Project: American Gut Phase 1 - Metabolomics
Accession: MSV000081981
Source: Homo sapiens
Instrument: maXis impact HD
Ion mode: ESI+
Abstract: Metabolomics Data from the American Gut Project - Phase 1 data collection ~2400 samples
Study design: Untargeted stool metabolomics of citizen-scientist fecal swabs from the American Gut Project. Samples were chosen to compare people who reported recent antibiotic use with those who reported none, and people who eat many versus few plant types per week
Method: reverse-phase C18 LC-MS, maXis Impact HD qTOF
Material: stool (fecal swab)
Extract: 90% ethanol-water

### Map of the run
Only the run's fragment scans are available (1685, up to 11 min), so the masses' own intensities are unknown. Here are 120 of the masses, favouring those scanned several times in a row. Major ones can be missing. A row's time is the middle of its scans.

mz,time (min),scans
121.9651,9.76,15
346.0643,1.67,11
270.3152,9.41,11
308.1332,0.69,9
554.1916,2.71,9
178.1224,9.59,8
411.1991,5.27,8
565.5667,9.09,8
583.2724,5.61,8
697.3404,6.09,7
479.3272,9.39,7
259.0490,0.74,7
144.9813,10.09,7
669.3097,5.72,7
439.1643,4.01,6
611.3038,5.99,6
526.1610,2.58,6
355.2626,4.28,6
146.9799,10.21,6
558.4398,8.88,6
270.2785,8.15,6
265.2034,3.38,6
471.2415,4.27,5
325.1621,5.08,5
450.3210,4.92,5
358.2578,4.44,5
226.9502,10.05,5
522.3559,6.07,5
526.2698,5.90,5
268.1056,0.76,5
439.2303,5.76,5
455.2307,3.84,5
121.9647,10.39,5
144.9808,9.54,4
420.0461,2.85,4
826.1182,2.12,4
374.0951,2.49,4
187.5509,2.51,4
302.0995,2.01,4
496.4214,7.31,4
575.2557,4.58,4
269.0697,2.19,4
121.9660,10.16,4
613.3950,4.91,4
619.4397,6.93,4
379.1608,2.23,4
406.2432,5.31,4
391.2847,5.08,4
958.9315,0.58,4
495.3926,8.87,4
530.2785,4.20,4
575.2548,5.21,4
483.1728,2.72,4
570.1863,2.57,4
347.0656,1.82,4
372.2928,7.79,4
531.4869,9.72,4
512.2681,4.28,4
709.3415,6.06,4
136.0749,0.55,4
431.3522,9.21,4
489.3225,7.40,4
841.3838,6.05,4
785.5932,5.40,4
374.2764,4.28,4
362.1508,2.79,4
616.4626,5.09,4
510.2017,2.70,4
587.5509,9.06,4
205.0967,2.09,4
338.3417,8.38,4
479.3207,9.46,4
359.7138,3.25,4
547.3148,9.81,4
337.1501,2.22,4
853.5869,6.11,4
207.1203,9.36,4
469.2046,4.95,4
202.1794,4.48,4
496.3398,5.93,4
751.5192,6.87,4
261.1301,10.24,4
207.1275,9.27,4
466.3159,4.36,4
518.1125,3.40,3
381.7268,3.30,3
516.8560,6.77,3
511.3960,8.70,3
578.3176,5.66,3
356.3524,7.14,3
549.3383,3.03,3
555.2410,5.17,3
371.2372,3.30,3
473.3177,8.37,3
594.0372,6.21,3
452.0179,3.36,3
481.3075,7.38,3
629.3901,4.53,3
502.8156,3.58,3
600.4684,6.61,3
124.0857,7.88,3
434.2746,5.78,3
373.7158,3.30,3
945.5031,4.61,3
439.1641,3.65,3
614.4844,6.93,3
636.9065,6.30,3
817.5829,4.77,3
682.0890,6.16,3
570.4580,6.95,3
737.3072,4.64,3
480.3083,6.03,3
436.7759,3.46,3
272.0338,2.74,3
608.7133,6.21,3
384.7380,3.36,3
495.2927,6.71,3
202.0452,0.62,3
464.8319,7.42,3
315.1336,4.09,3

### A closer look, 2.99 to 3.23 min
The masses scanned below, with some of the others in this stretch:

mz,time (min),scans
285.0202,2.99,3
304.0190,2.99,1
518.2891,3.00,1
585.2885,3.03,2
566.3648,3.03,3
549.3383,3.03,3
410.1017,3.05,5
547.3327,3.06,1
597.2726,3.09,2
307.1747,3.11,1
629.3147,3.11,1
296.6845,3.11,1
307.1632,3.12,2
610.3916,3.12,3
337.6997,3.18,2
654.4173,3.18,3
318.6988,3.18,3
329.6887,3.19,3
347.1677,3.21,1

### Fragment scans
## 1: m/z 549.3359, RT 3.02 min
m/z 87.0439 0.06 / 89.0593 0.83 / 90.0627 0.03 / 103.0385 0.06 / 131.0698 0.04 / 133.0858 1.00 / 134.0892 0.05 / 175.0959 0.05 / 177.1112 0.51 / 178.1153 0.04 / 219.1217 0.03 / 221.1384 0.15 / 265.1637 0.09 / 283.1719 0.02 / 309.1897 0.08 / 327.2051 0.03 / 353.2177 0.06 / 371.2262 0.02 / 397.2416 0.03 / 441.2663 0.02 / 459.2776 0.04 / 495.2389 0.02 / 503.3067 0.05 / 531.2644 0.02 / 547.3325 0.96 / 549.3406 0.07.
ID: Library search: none. Formula: undetermined. Low-mass fragments fit 133.0858 C6H13O3+, 103.0385 C4H7O3+, 89.0593 C4H9O2+, 87.0439 C4H7O2+. Commonly read as 133.0858 (polyethylene glycol unit), 89.0593 (polyethylene glycol unit), though other structures fit.

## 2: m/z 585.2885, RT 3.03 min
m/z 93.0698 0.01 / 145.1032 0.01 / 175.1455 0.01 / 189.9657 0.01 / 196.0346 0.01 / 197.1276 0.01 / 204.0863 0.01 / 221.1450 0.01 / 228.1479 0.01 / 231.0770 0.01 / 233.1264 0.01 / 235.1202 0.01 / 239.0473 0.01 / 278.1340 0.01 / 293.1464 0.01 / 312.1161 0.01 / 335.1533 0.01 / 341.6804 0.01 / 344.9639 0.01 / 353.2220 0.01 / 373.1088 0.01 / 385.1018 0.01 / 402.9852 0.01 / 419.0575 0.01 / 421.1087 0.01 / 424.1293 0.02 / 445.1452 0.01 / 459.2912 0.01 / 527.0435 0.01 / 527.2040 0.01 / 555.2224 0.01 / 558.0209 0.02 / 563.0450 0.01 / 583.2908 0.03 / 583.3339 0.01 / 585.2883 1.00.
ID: Ion formula probably C24H50KO13+. This scan alone may not settle the call.

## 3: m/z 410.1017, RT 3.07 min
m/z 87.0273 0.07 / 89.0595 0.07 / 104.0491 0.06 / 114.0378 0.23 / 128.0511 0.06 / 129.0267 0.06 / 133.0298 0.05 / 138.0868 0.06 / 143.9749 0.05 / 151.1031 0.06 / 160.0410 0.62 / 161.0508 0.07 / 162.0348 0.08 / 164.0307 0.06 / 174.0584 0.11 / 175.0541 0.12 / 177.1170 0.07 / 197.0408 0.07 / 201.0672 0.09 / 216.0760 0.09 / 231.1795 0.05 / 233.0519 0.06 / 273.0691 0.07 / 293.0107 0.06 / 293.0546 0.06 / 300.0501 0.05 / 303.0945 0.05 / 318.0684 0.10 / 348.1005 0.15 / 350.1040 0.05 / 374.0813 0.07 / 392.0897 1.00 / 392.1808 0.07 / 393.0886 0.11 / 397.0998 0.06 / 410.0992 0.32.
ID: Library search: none. Formula: undetermined. Precursor loses H2O to 392.0897. Low-mass fragments fit 104.0491 C7H6N+, 89.0595 C4H9O2+.

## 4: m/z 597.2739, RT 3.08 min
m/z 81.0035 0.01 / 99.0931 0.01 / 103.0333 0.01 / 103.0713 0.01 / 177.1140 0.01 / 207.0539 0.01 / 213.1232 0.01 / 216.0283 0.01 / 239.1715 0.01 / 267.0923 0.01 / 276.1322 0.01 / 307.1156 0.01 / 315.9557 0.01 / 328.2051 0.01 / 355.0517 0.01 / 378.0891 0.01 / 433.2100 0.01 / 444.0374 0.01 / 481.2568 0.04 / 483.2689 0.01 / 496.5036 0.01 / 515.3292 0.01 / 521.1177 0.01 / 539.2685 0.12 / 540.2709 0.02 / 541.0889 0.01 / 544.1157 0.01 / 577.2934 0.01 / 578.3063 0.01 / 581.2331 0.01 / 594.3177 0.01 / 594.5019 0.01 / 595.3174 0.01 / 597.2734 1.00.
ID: Ion formula probably C39H37N2O4+.
Annotated peaks: 207.0539: C13H7N2O+; 213.1232: C10H17N2O3+; 216.0283: C11H6NO4+; 267.0923: C19H11N2+; 328.2051: C24H26N+; 433.2100: C26H29N2O4+; 483.2689: C36H35O+; 539.2685: C37H35N2O2+ (loss of C2H2O2); 597.2734: precursor
Chance of each structure for C39H36N2O4 [M+H]+: CCOc1cc(C=Cc2cc[n+](CC(=O)[O-])cc2)c(OCC)cc1C=Cc1ccc(N(c2ccccc2)c2ccccc2)cc1 0.14; something else 0.86

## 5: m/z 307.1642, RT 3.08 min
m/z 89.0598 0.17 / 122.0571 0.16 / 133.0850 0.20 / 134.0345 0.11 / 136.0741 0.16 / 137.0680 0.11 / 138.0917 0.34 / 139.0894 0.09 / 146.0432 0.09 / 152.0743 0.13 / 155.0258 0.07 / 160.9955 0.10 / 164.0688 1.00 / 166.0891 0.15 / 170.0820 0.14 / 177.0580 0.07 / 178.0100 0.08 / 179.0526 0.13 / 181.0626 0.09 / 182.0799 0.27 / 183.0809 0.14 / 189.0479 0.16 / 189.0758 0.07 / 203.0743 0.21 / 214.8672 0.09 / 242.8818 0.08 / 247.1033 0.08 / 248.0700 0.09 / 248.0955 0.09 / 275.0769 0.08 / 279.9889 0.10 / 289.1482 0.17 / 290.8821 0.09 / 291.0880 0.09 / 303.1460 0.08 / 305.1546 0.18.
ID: Ion formula probably C16H23N2O4+. This scan alone may not settle the call.

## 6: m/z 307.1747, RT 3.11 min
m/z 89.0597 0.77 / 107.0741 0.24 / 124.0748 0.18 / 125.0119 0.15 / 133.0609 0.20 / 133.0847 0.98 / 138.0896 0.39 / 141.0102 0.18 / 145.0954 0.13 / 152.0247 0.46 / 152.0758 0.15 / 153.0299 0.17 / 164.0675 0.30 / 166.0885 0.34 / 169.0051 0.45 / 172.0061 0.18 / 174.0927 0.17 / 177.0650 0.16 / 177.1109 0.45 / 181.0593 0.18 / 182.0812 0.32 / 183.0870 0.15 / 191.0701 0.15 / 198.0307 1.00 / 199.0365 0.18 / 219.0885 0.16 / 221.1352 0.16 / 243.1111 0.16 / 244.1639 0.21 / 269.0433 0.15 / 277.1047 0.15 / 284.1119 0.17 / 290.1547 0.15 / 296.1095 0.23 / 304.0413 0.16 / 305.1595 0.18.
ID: Ion formula probably C14H27O7+. This ion alone may not settle the call. Much of the strong signal is not assigned to this ion.

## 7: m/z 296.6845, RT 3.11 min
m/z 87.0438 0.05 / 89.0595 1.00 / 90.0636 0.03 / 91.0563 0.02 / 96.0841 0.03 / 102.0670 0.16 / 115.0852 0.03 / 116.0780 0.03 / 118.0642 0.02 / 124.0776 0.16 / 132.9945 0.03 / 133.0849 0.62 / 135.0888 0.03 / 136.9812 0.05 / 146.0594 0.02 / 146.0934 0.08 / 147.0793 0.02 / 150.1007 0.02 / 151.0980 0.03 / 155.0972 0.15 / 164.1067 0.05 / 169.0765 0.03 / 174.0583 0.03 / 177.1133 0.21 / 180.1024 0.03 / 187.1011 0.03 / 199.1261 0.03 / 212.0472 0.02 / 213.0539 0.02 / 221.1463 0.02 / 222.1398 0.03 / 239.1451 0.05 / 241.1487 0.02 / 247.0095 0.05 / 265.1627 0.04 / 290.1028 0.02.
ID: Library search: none. Formula: undetermined. Low-mass fragments fit 89.0595 C4H9O2+, 87.0438 C4H7O2+. Commonly read as 89.0595 (polyethylene glycol unit), though other structures fit.

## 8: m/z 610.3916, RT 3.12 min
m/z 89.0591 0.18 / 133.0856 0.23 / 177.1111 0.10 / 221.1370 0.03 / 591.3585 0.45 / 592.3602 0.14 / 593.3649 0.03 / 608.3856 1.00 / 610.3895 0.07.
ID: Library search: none. Formula: undetermined. Low-mass fragments fit 133.0856 C6H13O3+, 89.0591 C4H9O2+. Commonly read as 133.0856 (polyethylene glycol unit), 89.0591 (polyethylene glycol unit), though other structures fit.

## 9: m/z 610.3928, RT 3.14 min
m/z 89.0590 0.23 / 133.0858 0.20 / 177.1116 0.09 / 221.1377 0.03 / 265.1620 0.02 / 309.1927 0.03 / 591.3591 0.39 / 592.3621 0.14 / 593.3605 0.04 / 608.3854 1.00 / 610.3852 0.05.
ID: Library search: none. Formula: undetermined. Low-mass fragments fit 133.0858 C6H13O3+, 89.0590 C4H9O2+. Commonly read as 133.0858 (polyethylene glycol unit), 89.0590 (polyethylene glycol unit), though other structures fit.

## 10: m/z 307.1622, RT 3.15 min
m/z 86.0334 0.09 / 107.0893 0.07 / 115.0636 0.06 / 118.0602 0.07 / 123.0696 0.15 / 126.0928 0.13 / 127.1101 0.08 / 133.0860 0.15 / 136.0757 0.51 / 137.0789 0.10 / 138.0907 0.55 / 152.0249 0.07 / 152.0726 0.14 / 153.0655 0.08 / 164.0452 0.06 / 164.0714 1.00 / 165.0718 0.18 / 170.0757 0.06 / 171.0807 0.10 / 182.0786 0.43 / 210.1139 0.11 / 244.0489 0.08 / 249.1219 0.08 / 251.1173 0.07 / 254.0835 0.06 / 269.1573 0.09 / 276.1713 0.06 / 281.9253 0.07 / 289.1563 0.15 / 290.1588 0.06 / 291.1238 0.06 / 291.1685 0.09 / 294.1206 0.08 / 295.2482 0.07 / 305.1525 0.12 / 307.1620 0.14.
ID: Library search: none. Formula: undetermined. Low-mass fragments fit 153.0655 C7H9N2O2+, 136.0757 C8H10NO+, 133.0860 C6H13O3+. Commonly read as 136.0757 (tyrosine immonium), though other structures fit.

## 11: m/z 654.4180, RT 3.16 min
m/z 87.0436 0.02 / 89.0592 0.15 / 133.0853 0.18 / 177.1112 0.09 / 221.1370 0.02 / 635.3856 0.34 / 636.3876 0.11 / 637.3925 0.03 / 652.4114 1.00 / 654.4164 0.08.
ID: [M+NH4]+ of C28H58O15, probably HO-PEG14-OH, OCCOCCOCCOCCOCCOCCOCCOCCOCCOCCOCCOCCOCCOCCO. The selected precursor is its M+2 isotope peak.

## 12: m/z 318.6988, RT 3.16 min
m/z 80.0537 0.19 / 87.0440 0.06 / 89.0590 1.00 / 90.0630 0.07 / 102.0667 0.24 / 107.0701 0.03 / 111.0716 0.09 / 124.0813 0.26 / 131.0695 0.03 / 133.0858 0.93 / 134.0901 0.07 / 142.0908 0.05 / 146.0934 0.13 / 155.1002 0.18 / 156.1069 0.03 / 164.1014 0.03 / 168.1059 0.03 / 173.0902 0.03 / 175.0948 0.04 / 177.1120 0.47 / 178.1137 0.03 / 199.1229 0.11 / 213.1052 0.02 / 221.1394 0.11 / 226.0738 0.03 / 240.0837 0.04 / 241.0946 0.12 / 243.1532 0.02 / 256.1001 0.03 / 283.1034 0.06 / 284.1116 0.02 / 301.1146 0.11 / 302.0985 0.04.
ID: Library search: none. Formula: undetermined. Low-mass fragments fit 89.0590 C4H9O2+, 87.0440 C4H7O2+. Commonly read as 89.0590 (polyethylene glycol unit), though other structures fit.

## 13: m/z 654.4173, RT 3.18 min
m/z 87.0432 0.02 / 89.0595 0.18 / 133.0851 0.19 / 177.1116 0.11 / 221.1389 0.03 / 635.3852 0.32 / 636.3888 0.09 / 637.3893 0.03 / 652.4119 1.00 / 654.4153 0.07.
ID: [M+NH4]+ of C28H58O15, probably HO-PEG14-OH, OCCOCCOCCOCCOCCOCCOCCOCCOCCOCCOCCOCCOCCOCCO. The selected precursor is its M+2 isotope peak.

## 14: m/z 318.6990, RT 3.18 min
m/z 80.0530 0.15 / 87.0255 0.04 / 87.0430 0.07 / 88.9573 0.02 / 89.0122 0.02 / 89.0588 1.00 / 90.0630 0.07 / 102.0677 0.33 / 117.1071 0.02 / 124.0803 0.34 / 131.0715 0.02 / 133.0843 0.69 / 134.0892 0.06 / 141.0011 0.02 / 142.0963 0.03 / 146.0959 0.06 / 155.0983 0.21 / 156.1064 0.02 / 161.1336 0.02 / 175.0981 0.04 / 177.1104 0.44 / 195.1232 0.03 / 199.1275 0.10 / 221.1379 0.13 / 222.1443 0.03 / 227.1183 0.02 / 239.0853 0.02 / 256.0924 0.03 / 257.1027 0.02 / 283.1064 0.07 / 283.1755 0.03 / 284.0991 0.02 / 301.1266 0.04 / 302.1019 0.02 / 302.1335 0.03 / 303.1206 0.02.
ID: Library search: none. Formula: undetermined. Low-mass fragments fit 89.0588 C4H9O2+. Commonly read as 89.0588 (polyethylene glycol unit), though other structures fit.

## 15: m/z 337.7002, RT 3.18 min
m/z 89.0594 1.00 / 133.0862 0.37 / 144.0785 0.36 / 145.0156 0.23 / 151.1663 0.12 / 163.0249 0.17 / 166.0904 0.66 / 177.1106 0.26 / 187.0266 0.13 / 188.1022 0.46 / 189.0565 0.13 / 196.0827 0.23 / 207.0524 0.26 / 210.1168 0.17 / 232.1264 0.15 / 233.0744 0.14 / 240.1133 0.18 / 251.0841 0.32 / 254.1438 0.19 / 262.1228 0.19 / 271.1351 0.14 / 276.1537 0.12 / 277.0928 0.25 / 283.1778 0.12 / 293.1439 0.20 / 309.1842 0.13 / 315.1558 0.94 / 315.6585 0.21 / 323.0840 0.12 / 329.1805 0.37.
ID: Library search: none. Formula: undetermined. Low-mass fragments fit 133.0862 C6H13O3+, 89.0594 C4H9O2+. Commonly read as 133.0862 (polyethylene glycol unit), 89.0594 (polyethylene glycol unit), though other structures fit.

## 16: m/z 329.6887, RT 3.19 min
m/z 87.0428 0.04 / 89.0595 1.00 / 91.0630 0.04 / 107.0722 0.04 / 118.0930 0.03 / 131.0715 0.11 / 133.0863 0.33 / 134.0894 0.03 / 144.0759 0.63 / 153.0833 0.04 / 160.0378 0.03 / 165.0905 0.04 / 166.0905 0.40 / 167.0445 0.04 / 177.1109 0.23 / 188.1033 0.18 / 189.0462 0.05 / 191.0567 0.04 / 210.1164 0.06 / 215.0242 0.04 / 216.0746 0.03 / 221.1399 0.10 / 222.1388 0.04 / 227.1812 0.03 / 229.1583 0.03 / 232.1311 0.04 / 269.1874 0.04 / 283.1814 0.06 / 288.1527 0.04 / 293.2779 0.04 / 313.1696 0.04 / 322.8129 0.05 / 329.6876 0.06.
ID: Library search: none. Formula: undetermined. Low-mass fragments fit 89.0595 C4H9O2+. Commonly read as 89.0595 (polyethylene glycol unit), though other structures fit.

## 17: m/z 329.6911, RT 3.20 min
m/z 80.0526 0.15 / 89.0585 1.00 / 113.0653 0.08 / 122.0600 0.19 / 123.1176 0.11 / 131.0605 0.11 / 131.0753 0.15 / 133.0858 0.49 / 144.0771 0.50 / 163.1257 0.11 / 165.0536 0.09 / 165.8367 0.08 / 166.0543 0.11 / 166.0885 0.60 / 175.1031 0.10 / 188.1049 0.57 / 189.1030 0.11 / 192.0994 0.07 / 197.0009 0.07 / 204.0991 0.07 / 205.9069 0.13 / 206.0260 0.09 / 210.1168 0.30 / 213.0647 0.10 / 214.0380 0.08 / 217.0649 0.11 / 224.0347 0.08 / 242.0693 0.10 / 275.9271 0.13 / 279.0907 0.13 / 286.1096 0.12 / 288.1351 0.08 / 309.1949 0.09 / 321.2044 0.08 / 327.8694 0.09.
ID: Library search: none. Formula: undetermined. Low-mass fragments fit 122.0600 C7H8NO+.

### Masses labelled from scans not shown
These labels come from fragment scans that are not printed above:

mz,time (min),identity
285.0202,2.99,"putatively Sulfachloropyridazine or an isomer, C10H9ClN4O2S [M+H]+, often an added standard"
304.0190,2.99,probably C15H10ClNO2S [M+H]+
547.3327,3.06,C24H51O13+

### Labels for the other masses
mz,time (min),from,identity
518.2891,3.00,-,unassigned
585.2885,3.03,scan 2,"tentatively C24H50KO13+, in a PEG-type series, so probably a contaminant"
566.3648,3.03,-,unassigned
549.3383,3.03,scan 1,unassigned
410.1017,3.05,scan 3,unassigned
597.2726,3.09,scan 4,tentatively C39H37N2O4+
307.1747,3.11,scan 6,tentatively C14H27O7+ (the spectrum may be mixed)
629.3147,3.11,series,"likely an ethoxylated polymer, in a series with steps of C2H4O"
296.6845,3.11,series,"likely an ethoxylated polymer, in a series with steps of C2H4O"
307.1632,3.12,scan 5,tentatively C16H23N2O4+
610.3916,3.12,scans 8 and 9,unassigned
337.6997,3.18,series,"likely an ethoxylated polymer, in a series with steps of C2H4O"
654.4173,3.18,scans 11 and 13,perhaps an isotope peak of C28H62NO15+
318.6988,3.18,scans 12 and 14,unassigned
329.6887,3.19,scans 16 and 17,unassigned
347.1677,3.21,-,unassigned